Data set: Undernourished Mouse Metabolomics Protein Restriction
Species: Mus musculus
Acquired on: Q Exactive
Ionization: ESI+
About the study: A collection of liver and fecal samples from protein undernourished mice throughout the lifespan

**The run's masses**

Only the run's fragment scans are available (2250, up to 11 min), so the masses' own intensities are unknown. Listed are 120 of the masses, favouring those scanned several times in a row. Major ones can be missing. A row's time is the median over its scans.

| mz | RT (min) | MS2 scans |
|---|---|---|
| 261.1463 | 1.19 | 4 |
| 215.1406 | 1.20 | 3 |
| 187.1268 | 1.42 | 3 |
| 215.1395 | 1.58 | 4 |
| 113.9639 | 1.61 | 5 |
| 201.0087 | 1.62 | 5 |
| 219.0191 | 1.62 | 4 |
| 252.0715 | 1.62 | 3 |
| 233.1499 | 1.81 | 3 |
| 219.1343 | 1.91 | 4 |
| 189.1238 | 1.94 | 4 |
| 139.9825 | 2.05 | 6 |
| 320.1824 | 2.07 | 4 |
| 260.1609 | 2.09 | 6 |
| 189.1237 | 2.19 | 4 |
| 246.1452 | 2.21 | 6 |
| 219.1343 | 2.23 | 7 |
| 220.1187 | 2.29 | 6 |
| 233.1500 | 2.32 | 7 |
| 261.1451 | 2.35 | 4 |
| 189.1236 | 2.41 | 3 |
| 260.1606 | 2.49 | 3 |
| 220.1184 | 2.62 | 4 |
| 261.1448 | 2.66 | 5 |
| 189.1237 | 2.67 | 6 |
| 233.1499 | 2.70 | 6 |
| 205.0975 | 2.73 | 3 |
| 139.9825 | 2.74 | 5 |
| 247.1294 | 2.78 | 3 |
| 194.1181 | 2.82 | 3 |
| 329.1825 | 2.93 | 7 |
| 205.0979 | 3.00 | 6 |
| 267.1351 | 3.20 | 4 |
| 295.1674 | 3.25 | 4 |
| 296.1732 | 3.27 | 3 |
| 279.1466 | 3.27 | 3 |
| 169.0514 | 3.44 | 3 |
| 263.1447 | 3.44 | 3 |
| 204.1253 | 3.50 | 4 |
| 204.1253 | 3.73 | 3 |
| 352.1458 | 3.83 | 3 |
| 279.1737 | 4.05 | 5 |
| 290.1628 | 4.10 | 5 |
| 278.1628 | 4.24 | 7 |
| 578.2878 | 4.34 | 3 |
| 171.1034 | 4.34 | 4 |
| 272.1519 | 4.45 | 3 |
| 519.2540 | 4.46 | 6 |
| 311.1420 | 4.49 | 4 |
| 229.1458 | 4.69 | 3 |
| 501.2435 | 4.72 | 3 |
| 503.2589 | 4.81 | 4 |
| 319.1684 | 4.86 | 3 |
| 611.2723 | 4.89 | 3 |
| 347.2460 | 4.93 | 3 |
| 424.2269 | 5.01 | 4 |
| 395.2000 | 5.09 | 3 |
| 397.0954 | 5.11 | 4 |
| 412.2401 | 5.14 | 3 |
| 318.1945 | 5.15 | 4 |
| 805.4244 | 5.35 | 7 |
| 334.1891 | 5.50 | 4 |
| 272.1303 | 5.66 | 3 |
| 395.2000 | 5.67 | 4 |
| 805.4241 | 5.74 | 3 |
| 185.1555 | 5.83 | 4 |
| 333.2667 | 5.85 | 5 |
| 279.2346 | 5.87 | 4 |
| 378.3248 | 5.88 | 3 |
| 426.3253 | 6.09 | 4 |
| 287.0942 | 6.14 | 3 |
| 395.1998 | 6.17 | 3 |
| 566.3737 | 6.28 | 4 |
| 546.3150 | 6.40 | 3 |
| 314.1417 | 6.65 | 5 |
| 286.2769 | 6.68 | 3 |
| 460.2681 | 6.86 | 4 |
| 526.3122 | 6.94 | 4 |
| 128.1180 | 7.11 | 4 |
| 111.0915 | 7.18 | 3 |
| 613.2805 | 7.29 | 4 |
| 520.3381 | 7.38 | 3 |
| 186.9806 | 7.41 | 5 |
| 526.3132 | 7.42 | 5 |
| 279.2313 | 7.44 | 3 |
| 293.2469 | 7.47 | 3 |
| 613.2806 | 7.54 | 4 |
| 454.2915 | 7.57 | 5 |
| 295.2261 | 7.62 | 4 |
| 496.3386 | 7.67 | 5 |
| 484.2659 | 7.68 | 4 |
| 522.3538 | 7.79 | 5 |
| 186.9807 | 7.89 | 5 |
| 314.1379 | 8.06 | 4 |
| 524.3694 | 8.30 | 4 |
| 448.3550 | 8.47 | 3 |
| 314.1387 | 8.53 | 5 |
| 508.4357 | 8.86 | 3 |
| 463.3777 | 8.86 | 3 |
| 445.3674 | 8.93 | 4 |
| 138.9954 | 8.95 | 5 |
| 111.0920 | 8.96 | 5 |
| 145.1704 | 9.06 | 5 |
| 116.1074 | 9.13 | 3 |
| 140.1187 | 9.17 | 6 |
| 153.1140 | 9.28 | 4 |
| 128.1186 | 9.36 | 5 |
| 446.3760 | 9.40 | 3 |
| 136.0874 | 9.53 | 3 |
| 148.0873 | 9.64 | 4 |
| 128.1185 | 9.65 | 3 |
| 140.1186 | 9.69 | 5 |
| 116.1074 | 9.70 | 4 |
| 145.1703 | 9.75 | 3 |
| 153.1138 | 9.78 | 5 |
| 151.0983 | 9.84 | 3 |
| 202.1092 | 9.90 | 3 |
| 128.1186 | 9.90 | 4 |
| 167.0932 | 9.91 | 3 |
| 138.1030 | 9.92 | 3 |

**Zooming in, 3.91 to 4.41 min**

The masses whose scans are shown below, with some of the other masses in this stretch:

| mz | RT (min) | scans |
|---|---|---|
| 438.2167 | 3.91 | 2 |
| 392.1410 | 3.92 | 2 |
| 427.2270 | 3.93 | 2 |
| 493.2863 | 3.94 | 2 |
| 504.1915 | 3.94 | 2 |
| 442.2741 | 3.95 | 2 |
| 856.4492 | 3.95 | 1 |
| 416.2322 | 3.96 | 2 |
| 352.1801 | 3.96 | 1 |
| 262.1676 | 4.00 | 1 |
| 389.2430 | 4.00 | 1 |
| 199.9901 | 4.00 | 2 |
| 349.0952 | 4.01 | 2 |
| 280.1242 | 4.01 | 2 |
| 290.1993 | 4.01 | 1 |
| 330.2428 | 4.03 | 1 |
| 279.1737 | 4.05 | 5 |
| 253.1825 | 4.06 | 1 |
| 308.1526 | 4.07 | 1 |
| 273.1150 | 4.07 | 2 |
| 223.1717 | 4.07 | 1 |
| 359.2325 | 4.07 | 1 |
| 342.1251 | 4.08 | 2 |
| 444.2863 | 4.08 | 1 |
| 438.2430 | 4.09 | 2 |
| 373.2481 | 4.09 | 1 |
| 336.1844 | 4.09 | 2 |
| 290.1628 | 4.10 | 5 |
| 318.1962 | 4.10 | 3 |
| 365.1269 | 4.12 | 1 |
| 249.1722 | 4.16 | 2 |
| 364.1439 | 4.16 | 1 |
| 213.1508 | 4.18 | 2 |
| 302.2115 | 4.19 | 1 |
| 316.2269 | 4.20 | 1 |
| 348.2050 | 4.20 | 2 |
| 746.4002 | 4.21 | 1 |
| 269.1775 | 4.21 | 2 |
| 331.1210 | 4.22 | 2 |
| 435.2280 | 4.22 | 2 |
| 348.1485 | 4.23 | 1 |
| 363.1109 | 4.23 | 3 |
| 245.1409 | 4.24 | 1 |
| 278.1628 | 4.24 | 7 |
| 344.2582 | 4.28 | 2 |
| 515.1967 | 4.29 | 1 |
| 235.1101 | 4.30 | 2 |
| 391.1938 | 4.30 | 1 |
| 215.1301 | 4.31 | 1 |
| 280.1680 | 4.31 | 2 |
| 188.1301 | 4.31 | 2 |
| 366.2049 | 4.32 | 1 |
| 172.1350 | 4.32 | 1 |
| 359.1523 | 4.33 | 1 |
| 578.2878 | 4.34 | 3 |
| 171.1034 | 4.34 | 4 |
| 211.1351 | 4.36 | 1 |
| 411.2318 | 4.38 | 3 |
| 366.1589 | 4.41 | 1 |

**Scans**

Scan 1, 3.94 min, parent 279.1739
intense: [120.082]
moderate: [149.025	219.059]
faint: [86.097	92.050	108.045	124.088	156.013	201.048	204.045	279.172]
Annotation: C15H23N2O3+; most likely C15H22N2O3 as [M+H]+. No structure assigned. This scan alone may not settle the call. Confidence 0.78.
Possible structures for C15H22N2O3 [M+H]+ (probability):
H-Ile-Phe, CCC(C)C(N)C(=O)NC(Cc1ccccc1)C(=O)O (12%)
H-Leu-Phe-OH, CC(C)CC(N)C(=O)NC(Cc1ccccc1)C(=O)O (4%)
none of these (84%)
Peak assignments:
m/z 86.097 C5H12N+
m/z 92.050 C6H6N+
m/z 108.045 C6H6NO+
m/z 120.082 C8H10N+
m/z 149.025 C8H5O3+
m/z 279.172 C15H23N2O3+ (precursor)

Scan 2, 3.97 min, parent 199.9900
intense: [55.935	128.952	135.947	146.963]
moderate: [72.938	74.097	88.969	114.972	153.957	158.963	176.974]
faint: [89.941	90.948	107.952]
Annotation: Reads as inorganic or metal-containing ion. Confidence 0.80.

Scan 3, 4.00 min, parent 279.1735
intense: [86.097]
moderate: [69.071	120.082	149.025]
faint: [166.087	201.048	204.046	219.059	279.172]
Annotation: Best ion formula, uncertain: C15H23N2O3+. This scan alone may not settle the call. Confidence 0.52.
Possible structures for C15H22N2O3 [M+H]+ (probability):
H-Ile-Phe, CCC(C)C(N)C(=O)NC(Cc1ccccc1)C(=O)O (16%)
H-Leu-Phe-OH, CC(C)CC(N)C(=O)NC(Cc1ccccc1)C(=O)O (10%)
none of these (74%)
Peak assignments:
m/z 69.071 C5H9+
m/z 86.097 C5H12N+
m/z 120.082 C8H10N+
m/z 149.025 C8H5O3+
m/z 166.087 C9H12NO2+
m/z 279.172 C15H23N2O3+ (precursor)

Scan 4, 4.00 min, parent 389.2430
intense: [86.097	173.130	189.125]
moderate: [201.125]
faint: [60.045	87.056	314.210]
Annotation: C17H33N4O6+; most likely C17H32N4O6 as [M+H]+. No structure assigned. Confidence 0.90. Likely class: Polypeptides.
Peak assignments:
m/z 60.045 C2H6NO+
m/z 86.097 C5H12N+
m/z 87.056 C3H7N2O+
m/z 173.130 C8H17N2O2+
m/z 189.125 C8H17N2O3+
m/z 314.210 C15H28N3O4+ loss of C2H5NO2

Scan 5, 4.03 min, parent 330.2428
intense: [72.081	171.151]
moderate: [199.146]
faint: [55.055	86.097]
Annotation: Best ion formula, uncertain: C16H32N3O4+. This scan alone may not settle the call. Confidence 0.65.
Peak assignments:
m/z 55.055 C4H7+
m/z 72.081 C4H10N+
m/z 86.097 C5H12N+
m/z 171.151 C9H19N2O+
m/z 199.146 C10H19N2O2+

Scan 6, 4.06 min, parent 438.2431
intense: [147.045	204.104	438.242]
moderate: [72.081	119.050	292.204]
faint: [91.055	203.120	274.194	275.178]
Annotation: [M+H]+ of C25H31N3O4; best candidate, uncertain: Dicoumaroyl Spermidine, O=C(C=Cc1ccc(O)cc1)NCCCCNCCCNC(=O)C=Cc1ccc(O)cc1. Confidence 0.53.
Possible structures for C25H31N3O4 [M+H]+ (probability):
Dicoumaroyl Spermidine, O=C(C=Cc1ccc(O)cc1)NCCCCNCCCNC(=O)C=Cc1ccc(O)cc1 (53%)
O=C1CC(c2ccc(O)cc2)NCCCN(C(=O)C=Cc2ccc(O)cc2)CCCCN1 (9%)
O=C1CC(c2ccc(O)cc2)NCCCCN(C(=O)C=Cc2ccc(O)cc2)CCCN1 (in silico) (3%)
none of these (35%)
Peak assignments:
m/z 72.081 C4H10N+
m/z 91.055 C7H7+
m/z 119.050 C8H7O+
m/z 147.045 C9H7O2+
m/z 203.120 C12H15N2O+
m/z 204.104 C12H14NO2+
m/z 274.194 C16H24N3O+
m/z 438.242 C25H32N3O4+ (precursor)

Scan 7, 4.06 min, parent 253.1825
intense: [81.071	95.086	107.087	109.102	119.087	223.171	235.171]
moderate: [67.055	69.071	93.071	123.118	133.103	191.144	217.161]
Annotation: C15H25O3+; most likely C15H24O3 as [M+H]+. No structure assigned. Confidence 0.87.
Peak assignments:
m/z 67.055 C5H7+
m/z 69.071 C5H9+
m/z 81.071 C6H9+
m/z 93.071 C7H9+
m/z 95.086 C7H11+
m/z 107.087 C8H11+
m/z 109.102 C8H13+
m/z 119.087 C9H11+
m/z 123.118 C9H15+
m/z 133.103 C10H13+
m/z 191.144 C13H19O+ loss of C2H6O2
m/z 217.161 C15H21O+ loss of 2 H2O
m/z 223.171 C14H23O2+ loss of CH2O
m/z 235.171 C15H23O2+ loss of H2O

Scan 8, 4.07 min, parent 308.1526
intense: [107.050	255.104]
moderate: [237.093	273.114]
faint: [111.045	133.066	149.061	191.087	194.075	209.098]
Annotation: C16H22NO5+; most likely C16H18O5 as [M+NH4]+. No structure assigned. Confidence 0.87.
Peak assignments:
m/z 107.050 C7H7O+
m/z 111.045 C6H7O2+
m/z 133.066 C9H9O+
m/z 149.061 C9H9O2+
m/z 191.087 C15H11+
m/z 209.098 C15H13O+
m/z 237.093 C16H13O2+
m/z 255.104 C16H15O3+ loss of 2 H2O + NH3
m/z 273.114 C16H17O4+ loss of H2O + NH3

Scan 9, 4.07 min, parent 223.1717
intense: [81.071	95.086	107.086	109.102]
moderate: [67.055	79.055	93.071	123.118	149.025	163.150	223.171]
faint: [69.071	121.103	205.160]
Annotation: C14H23O2+; most likely C14H22O2 as [M+H]+. No structure assigned. Confidence 0.77.
Peak assignments:
m/z 67.055 C5H7+
m/z 69.071 C5H9+
m/z 79.055 C6H7+
m/z 81.071 C6H9+
m/z 93.071 C7H9+
m/z 95.086 C7H11+
m/z 107.086 C8H11+
m/z 109.102 C8H13+
m/z 121.103 C9H13+
m/z 123.118 C9H15+
m/z 163.150 C12H19+ loss of C2H4O2
m/z 205.160 C14H21O+ loss of H2O
m/z 223.171 C14H23O2+ (precursor)

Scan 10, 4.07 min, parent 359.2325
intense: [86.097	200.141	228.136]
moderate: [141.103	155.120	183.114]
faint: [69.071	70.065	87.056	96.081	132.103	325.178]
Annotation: C16H31N4O5+; most likely C16H30N4O5 as [M+H]+. No structure assigned. This scan alone may not settle the call. Confidence 0.79.
Possible structures for C16H30N4O5 [M+H]+ (probability):
Leu-Asn-Ile, CCC(C)C(NC(=O)C(CC(N)=O)NC(=O)C(N)CC(C)C)C(=O)O (13%)
Ile-Asn-Ile, CCC(C)C(N)C(=O)NC(CC(N)=O)C(=O)NC(C(=O)O)C(C)CC (8%)
Ile-Asn-Leu, CCC(C)C(N)C(=O)NC(CC(N)=O)C(=O)NC(CC(C)C)C(=O)O (5%)
Leu-Asn-Leu, CC(C)CC(N)C(=O)NC(CC(N)=O)C(=O)NC(CC(C)C)C(=O)O (4%)
none of these (70%)
Peak assignments:
m/z 69.071 C5H9+
m/z 70.065 C4H8N+
m/z 86.097 C5H12N+
m/z 87.056 C3H7N2O+
m/z 96.081 C6H10N+
m/z 132.103 C6H14NO2+
m/z 141.103 C7H13N2O+
m/z 155.120 C8H15N2O+
m/z 183.114 C9H15N2O2+
m/z 228.136 C10H18N3O3+

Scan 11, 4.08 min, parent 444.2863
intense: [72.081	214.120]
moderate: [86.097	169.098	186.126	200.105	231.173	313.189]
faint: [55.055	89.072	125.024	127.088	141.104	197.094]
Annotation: C20H38N5O6+; most likely C20H37N5O6 as [M+H]+. No structure assigned. This scan alone may not settle the call. Confidence 0.90.
Peak assignments:
m/z 55.055 C4H7+
m/z 72.081 C4H10N+
m/z 86.097 C5H12N+
m/z 89.072 C3H9N2O+
m/z 125.024 C6H5O3+
m/z 127.088 C6H11N2O+
m/z 141.104 C7H13N2O+
m/z 169.098 C8H13N2O2+
m/z 197.094 C9H13N2O3+

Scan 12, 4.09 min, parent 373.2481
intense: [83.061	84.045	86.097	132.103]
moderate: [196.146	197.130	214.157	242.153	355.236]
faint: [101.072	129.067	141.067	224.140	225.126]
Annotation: C17H33N4O5+; most likely C17H32N4O5 as [M+H]+. No structure assigned. Confidence 0.98.
Possible structures for C17H32N4O5 [M+H]+ (probability):
Gln-Ile-Leu, CCC(C)C(NC(=O)C(N)CCC(N)=O)C(=O)NC(CC(C)C)C(=O)O (8%)
Gln-Leu-Ile, CCC(C)C(NC(=O)C(CC(C)C)NC(=O)C(N)CCC(N)=O)C(=O)O (5%)
Gln-Leu-Leu, CC(C)CC(NC(=O)C(CC(C)C)NC(=O)C(N)CCC(N)=O)C(=O)O (5%)
none of these (82%)
Peak assignments:
m/z 83.061 C4H7N2+
m/z 84.045 C4H6NO+
m/z 86.097 C5H12N+
m/z 101.072 C4H9N2O+
m/z 129.067 C5H9N2O2+
m/z 132.103 C6H14NO2+
m/z 141.067 C6H9N2O2+
m/z 197.130 C10H17N2O2+
m/z 224.140 C11H18N3O2+
m/z 355.236 C17H31N4O4+ loss of H2O

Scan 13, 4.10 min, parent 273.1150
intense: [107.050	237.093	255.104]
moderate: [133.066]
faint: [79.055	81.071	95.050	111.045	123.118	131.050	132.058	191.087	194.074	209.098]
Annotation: Comes out with scan 8, and the two masses fit one molecule, C16H18O5, as [M+NH4]+ there and [M+H-H2O]+ here. The ion is then C16H17O4+.
Peak assignments:
m/z 79.055 C6H7+
m/z 81.071 C6H9+
m/z 95.050 C6H7O+
m/z 107.050 C7H7O+
m/z 111.045 C6H7O2+
m/z 131.050 C9H7O+
m/z 133.066 C9H9O+
m/z 191.087 C15H11+
m/z 209.098 C15H13O+ loss of CH2O2 + H2O
m/z 237.093 C16H13O2+ loss of 2 H2O
m/z 255.104 C16H15O3+ loss of H2O

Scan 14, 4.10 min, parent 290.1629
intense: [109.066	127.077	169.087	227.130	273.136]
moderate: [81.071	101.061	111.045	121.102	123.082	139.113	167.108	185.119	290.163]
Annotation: Best ion formula, uncertain: C13H24NO6+. This scan alone may not settle the call. Confidence 0.73.
Peak assignments:
m/z 81.071 C6H9+
m/z 101.061 C5H9O2+
m/z 109.066 C7H9O+
m/z 111.045 C6H7O2+
m/z 121.102 C9H13+
m/z 123.082 C8H11O+
m/z 127.077 C7H11O2+
m/z 139.113 C9H15O+
m/z 167.108 C10H15O2+
m/z 169.087 C9H13O3+
m/z 185.119 C10H17O3+
m/z 227.130 C12H19O4+ loss of CH5NO2
m/z 273.136 C13H21O6+ loss of NH3
m/z 290.163 C13H24NO6+ (precursor)

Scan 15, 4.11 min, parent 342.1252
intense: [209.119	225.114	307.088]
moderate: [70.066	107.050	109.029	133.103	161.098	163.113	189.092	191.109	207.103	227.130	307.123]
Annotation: Best ion formula, uncertain: C12H24NO8S+. Confidence 0.59.
Possible structures for C12H20O8S [M+NH4]+ (probability):
O=C(O)CCCCCCCC(=O)CC(C(=O)O)S(=O)(=O)O (in silico) (11%)
none of these (89%)
Peak assignments:
m/z 107.050 C7H7O+
m/z 109.029 C6H5O2+
m/z 133.103 C10H13+
m/z 163.113 C11H15O+
m/z 189.092 C9H17O2S+
m/z 191.109 C9H19O2S+
m/z 207.103 C9H19O3S+
m/z 209.119 C9H21O3S+
m/z 225.114 C9H21O4S+
m/z 307.088 C12H19O7S+ loss of H2O + NH3

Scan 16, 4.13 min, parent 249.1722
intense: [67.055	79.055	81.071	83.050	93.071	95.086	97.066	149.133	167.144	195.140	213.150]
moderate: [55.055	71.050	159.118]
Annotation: C12H25O5+; most likely C12H24O5 as [M+H]+. No structure assigned. This scan alone may not settle the call. Confidence 0.83.
Possible structures for C12H24O5 [M+H]+ (probability):
O=C(O)CCCCCCCCC(O)C(O)CO (in silico) (7%)
O=C(O)CCCCCCCC(O)C(O)CCO (in silico) (3%)
none of these (90%)
Peak assignments:
m/z 55.055 C4H7+
m/z 67.055 C5H7+
m/z 71.050 C4H7O+
m/z 79.055 C6H7+
m/z 81.071 C6H9+
m/z 83.050 C5H7O+
m/z 93.071 C7H9+
m/z 95.086 C7H11+
m/z 97.066 C6H9O+
m/z 149.133 C11H17+
m/z 159.118 C12H15+
m/z 167.144 C11H19O+
m/z 195.140 C12H19O2+ loss of 3 H2O
m/z 213.150 C12H21O3+ loss of 2 H2O

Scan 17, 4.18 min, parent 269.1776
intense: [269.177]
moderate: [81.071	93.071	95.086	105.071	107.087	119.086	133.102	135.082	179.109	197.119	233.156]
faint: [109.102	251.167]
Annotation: C15H25O4+; most likely C15H24O4 as [M+H]+. No structure assigned. Confidence 0.83.
Peak assignments:
m/z 81.071 C6H9+
m/z 93.071 C7H9+
m/z 95.086 C7H11+
m/z 105.071 C8H9+
m/z 107.087 C8H11+
m/z 109.102 C8H13+
m/z 119.086 C9H11+
m/z 133.102 C10H13+
m/z 135.082 C9H11O+
m/z 179.109 C11H15O2+ loss of C4H10O2
m/z 197.119 C11H17O3+ loss of C4H8O
m/z 233.156 C15H21O2+ loss of 2 H2O
m/z 251.167 C15H23O3+ loss of H2O
m/z 269.177 C15H25O4+ (precursor)

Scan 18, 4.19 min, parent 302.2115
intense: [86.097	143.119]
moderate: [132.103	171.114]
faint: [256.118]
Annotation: Best ion formula, uncertain: C14H28N3O4+. This scan alone may not settle the call. Confidence 0.63.
Possible structures for C14H27N3O4 [M+H]+ (probability):
CC(C)CC(N)C(=O)NCC(=O)NC(CC(C)C)C(=O)O (4%)
Gly-Leu-Leu, CC(C)CC(NC(=O)C(CC(C)C)NC(=O)CN)C(=O)O (3%)
Gly-Leu-Ile, CCC(C)C(NC(=O)C(CC(C)C)NC(=O)CN)C(=O)O (3%)
none of these (90%)
Peak assignments:
m/z 86.097 C5H12N+
m/z 132.103 C6H14NO2+
m/z 143.119 C7H15N2O+
m/z 171.114 C8H15N2O2+

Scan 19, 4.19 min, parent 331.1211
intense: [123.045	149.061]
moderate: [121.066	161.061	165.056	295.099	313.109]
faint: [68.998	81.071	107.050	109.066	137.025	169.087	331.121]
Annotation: Best ion formula, uncertain: C18H19O6+. This scan alone may not settle the call. Confidence 0.88.
Possible structures for C18H18O6 [M+H]+ (probability):
sesamin dicatechol, Oc1ccc(C2OCC3C(c4ccc(O)c(O)c4)OCC23)cc1O (20%)
3,4-bis[(3,4-dihydroxyphenyl)methyl]oxolan-2-one, O=C1OCC(Cc2ccc(O)c(O)c2)C1Cc1ccc(O)c(O)c1 (3%)
none of these (77%)
Peak assignments:
m/z 68.998 C3HO2+
m/z 81.071 C6H9+
m/z 107.050 C7H7O+
m/z 109.066 C7H9O+
m/z 121.066 C8H9O+
m/z 123.045 C7H7O2+
m/z 137.025 C7H5O3+
m/z 149.061 C9H9O2+
m/z 161.061 C10H9O2+
m/z 165.056 C9H9O3+
m/z 169.087 C9H13O3+
m/z 295.099 C18H15O4+ loss of 2 H2O
m/z 313.109 C18H17O5+ loss of H2O
m/z 331.121 C18H19O6+ (precursor)

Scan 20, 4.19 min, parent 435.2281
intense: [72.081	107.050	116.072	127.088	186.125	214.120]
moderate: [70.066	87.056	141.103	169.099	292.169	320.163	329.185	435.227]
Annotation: C21H31N4O6+; most likely C21H30N4O6 as [M+H]+. No structure assigned. Confidence 0.89. Likely class: Carboxylic acids and derivatives. This scan alone may not settle the call.
Peak assignments:
m/z 70.066 C4H8N+
m/z 72.081 C4H10N+
m/z 87.056 C3H7N2O+
m/z 107.050 C7H7O+
m/z 116.072 C5H10NO2+
m/z 127.088 C6H11N2O+
m/z 141.103 C7H13N2O+
m/z 169.099 C8H13N2O2+
m/z 320.163 C16H22N3O4+
m/z 435.227 C21H31N4O6+ (precursor)

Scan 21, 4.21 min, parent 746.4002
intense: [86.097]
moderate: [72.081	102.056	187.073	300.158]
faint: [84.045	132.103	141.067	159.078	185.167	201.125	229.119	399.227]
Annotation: C32H56N7O13+; most likely C32H55N7O13 as [M+H]+. No structure assigned. Confidence 0.80. Likely class: Carboxylic acids and derivatives. This scan alone may not settle the call.
Peak assignments:
m/z 72.081 C4H10N+
m/z 84.045 C4H6NO+
m/z 86.097 C5H12N+
m/z 102.056 C4H8NO2+
m/z 132.103 C6H14NO2+
m/z 141.067 C6H9N2O2+
m/z 159.078 C6H11N2O3+
m/z 185.167 C10H21N2O+
m/z 201.125 C9H17N2O3+

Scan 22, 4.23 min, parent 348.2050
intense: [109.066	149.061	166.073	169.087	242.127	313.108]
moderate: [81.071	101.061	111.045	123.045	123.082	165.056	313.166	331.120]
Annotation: Best ion formula, uncertain: C16H30NO7+. Confidence 0.72.
Peak assignments:
m/z 81.071 C6H9+
m/z 101.061 C5H9O2+
m/z 109.066 C7H9O+
m/z 111.045 C6H7O2+
m/z 123.045 C7H7O2+
m/z 123.082 C8H11O+
m/z 149.061 C9H9O2+
m/z 165.056 C9H9O3+
m/z 169.087 C9H13O3+
m/z 242.127 C8H20NO7+
m/z 313.166 C16H25O6+ loss of H2O + NH3

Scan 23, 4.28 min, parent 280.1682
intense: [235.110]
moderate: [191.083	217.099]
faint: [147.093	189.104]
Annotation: Best ion formula, uncertain: C14H22N3O3+. This scan alone may not settle the call. Confidence 0.76.
Peak assignments:
m/z 147.093 C9H11N2+
m/z 189.104 C11H13N2O+ loss of C3H9NO2
m/z 191.083 C10H11N2O2+ loss of C4H11NO
m/z 217.099 C12H13N2O2+
m/z 235.110 C12H15N2O3+ loss of C2H7N

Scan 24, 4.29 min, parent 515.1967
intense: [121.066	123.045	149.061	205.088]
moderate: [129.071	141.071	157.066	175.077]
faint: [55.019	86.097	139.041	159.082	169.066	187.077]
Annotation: Best ion formula, uncertain: C27H31O10+. Confidence 0.82.
Peak assignments:
m/z 55.019 C3H3O+
m/z 121.066 C8H9O+
m/z 123.045 C7H7O2+
m/z 129.071 C10H9+
m/z 139.041 C7H7O3+
m/z 141.071 C11H9+
m/z 149.061 C9H9O2+
m/z 157.066 C11H9O+
m/z 159.082 C11H11O+
m/z 169.066 C12H9O+
m/z 175.077 C11H11O2+
m/z 187.077 C12H11O2+
m/z 205.088 C12H13O3+

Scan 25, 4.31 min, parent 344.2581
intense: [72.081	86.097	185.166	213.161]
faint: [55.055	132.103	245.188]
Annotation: C17H34N3O4+; most likely C17H33N3O4 as [M+H]+. No structure assigned. This scan alone may not settle the call. Confidence 0.77.
Peak assignments:
m/z 55.055 C4H7+
m/z 72.081 C4H10N+
m/z 86.097 C5H12N+
m/z 132.103 C6H14NO2+
m/z 185.166 C10H21N2O+
m/z 213.161 C11H21N2O2+
m/z 245.188 C12H25N2O3+ loss of C5H9NO

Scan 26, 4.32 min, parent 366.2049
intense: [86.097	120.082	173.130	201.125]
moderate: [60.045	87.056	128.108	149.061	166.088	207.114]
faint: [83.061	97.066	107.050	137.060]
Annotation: C18H28N3O5+; most likely C18H27N3O5 as [M+H]+. No structure assigned. This scan alone may not settle the call. Confidence 0.80.
Possible structures for C18H27N3O5 [M+H]+ (probability):
Ser-Phe-Leu, CC(C)CC(NC(=O)C(Cc1ccccc1)NC(=O)C(N)CO)C(=O)O (15%)
Ser-Phe-Ile, CCC(C)C(NC(=O)C(Cc1ccccc1)NC(=O)C(N)CO)C(=O)O (10%)
none of these (75%)
Peak assignments:
m/z 60.045 C2H6NO+
m/z 83.061 C4H7N2+
m/z 86.097 C5H12N+
m/z 87.056 C3H7N2O+
m/z 97.066 C6H9O+
m/z 107.050 C7H7O+
m/z 120.082 C8H10N+
m/z 128.108 C7H14NO+
m/z 137.060 C8H9O2+
m/z 149.061 C9H9O2+
m/z 166.088 C9H12NO2+
m/z 173.130 C8H17N2O2+
m/z 201.125 C9H17N2O3+
m/z 207.114 C11H15N2O2+

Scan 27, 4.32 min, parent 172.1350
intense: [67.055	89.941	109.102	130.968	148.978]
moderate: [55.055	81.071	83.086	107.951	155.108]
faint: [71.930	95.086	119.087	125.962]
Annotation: C9H18NO2+; most likely C9H14O2 as [M+NH4]+. No structure assigned. This scan alone may not settle the call. Confidence 0.72.
Peak assignments:
m/z 55.055 C4H7+
m/z 67.055 C5H7+
m/z 81.071 C6H9+ loss of C3H9NO2
m/z 83.086 C6H11+ loss of C3H7NO2
m/z 95.086 C7H11+ loss of C2H7NO2
m/z 109.102 C8H13+ loss of CH5NO2
m/z 119.087 C9H11+ loss of 2 H2O + NH3
m/z 155.108 C9H15O2+ loss of NH3

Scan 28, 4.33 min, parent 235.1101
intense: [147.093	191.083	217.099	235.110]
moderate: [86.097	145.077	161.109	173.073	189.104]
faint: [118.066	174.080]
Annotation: Best ion formula, uncertain: C12H15N2O3+. This scan alone may not settle the call. Confidence 0.69.
Possible structures for C12H14N2O3 [M+H]+ (probability):
4-(2-hydroxyethyl)-6,7-dimethyl-1H-quinoxaline-2,3-dione, Cc1cc2[nH]c(=O)c(=O)n(CCO)c2cc1C (36%)
none of these (64%)
Peak assignments:
m/z 118.066 C8H8N+
m/z 145.077 C9H9N2+ loss of C3H6O3
m/z 147.093 C9H11N2+ loss of C3H4O3
m/z 161.109 C10H13N2+ loss of C2H2O3
m/z 173.073 C10H9N2O+ loss of C2H6O2
m/z 189.104 C11H13N2O+ loss of CH2O2
m/z 191.083 C10H11N2O2+ loss of C2H4O
m/z 217.099 C12H13N2O2+ loss of H2O
m/z 235.110 C12H15N2O3+ (precursor)

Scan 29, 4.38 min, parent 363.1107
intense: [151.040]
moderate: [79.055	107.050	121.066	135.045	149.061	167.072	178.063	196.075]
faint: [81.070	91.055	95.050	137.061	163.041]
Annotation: C18H19O8+; most likely C18H18O8 as [M+H]+. No structure assigned. Confidence 0.86.
Possible structures for C18H18O8 [M+H]+ (probability):
COc1cc(C(=O)C(CO)Oc2ccc(C(=O)O)cc2OC)ccc1O (in silico) (18%)
none of these (82%)
Peak assignments:
m/z 79.055 C6H7+
m/z 81.070 C6H9+
m/z 91.055 C7H7+
m/z 95.050 C6H7O+
m/z 107.050 C7H7O+
m/z 121.066 C8H9O+
m/z 135.045 C8H7O2+
m/z 137.061 C8H9O2+
m/z 149.061 C9H9O2+
m/z 151.040 C8H7O3+
m/z 163.041 C9H7O3+
m/z 167.072 C9H11O3+

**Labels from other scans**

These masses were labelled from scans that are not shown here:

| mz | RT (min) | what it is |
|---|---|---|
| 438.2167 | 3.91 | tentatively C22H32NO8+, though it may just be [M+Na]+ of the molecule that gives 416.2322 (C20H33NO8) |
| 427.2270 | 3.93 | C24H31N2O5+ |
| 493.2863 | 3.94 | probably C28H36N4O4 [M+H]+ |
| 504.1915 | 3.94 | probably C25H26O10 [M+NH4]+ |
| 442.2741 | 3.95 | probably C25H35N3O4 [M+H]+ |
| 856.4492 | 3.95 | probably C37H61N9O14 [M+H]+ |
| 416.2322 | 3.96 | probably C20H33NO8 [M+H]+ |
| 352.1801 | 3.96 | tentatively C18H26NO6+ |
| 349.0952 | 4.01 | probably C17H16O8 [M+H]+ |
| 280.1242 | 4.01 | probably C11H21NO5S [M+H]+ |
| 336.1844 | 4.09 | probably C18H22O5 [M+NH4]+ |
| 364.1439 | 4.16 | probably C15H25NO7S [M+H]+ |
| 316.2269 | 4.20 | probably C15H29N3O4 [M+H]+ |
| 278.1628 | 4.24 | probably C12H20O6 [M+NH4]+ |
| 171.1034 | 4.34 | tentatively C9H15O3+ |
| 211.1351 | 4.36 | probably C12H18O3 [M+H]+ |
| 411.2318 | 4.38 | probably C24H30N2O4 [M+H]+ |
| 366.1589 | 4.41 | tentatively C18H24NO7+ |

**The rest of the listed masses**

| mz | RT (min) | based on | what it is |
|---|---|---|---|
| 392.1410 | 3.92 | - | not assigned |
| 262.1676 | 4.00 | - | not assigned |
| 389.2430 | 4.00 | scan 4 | probably C17H32N4O6 [M+H]+ |
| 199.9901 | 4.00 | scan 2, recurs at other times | probably an inorganic or metal-containing ion (perhaps background, or a peak's tail) |
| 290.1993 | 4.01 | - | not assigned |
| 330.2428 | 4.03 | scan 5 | tentatively C16H32N3O4+ |
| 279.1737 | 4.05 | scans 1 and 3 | probably C15H22N2O3 [M+H]+ |
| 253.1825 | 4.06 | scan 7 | probably C15H24O3 [M+H]+ |
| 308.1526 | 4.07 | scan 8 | probably C16H18O5 [M+NH4]+ |
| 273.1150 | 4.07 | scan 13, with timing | probably [M+H-H2O]+ of the molecule that gives 308.1526 (C16H18O5) |
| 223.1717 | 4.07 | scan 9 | probably C14H22O2 [M+H]+ |
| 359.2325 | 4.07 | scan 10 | probably C16H30N4O5 [M+H]+ |
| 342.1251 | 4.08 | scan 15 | tentatively C12H24NO8S+ |
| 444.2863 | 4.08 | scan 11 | probably C20H37N5O6 [M+H]+ |
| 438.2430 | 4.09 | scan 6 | tentatively Dicoumaroyl Spermidine, C25H31N3O4 [M+H]+ |
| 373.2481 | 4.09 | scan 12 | probably C17H32N4O5 [M+H]+ |
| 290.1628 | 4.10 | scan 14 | tentatively C13H24NO6+ |
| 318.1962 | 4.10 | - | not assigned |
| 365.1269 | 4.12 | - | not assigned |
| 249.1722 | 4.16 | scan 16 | probably C12H24O5 [M+H]+ |
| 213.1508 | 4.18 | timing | probably [M+H-2H2O]+ of the molecule that gives 249.1722 (C12H24O5) |
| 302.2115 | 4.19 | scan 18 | tentatively C14H28N3O4+ |
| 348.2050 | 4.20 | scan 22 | tentatively C16H30NO7+ |
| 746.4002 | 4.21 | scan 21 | probably C32H55N7O13 [M+H]+ |
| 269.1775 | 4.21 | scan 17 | probably C15H24O4 [M+H]+ |
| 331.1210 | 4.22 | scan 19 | tentatively C18H19O6+ |
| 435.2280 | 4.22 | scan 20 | probably C21H30N4O6 [M+H]+ |
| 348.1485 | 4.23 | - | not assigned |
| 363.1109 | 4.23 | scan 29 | probably C18H18O8 [M+H]+ |
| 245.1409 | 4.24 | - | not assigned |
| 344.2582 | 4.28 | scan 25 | probably C17H33N3O4 [M+H]+ |
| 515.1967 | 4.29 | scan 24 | tentatively C27H31O10+ |
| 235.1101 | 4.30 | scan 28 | tentatively C12H15N2O3+ |
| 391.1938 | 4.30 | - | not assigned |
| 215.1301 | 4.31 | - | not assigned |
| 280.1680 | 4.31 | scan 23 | tentatively C14H22N3O3+ |
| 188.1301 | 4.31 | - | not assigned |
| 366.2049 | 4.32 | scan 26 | probably C18H27N3O5 [M+H]+ |
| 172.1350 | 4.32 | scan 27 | probably C9H14O2 [M+NH4]+ |
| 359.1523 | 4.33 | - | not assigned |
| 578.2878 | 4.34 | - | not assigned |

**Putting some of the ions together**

- At 4.07 min, 2 masses probably come from one molecule, C16H18O5: 308.1526 [M+NH4]+ and 273.1150 [M+H-H2O]+.
- At 4.16 min, 2 masses probably come from one molecule, C12H24O5: 249.1722 [M+H]+ and 213.1508 [M+H-2H2O]+.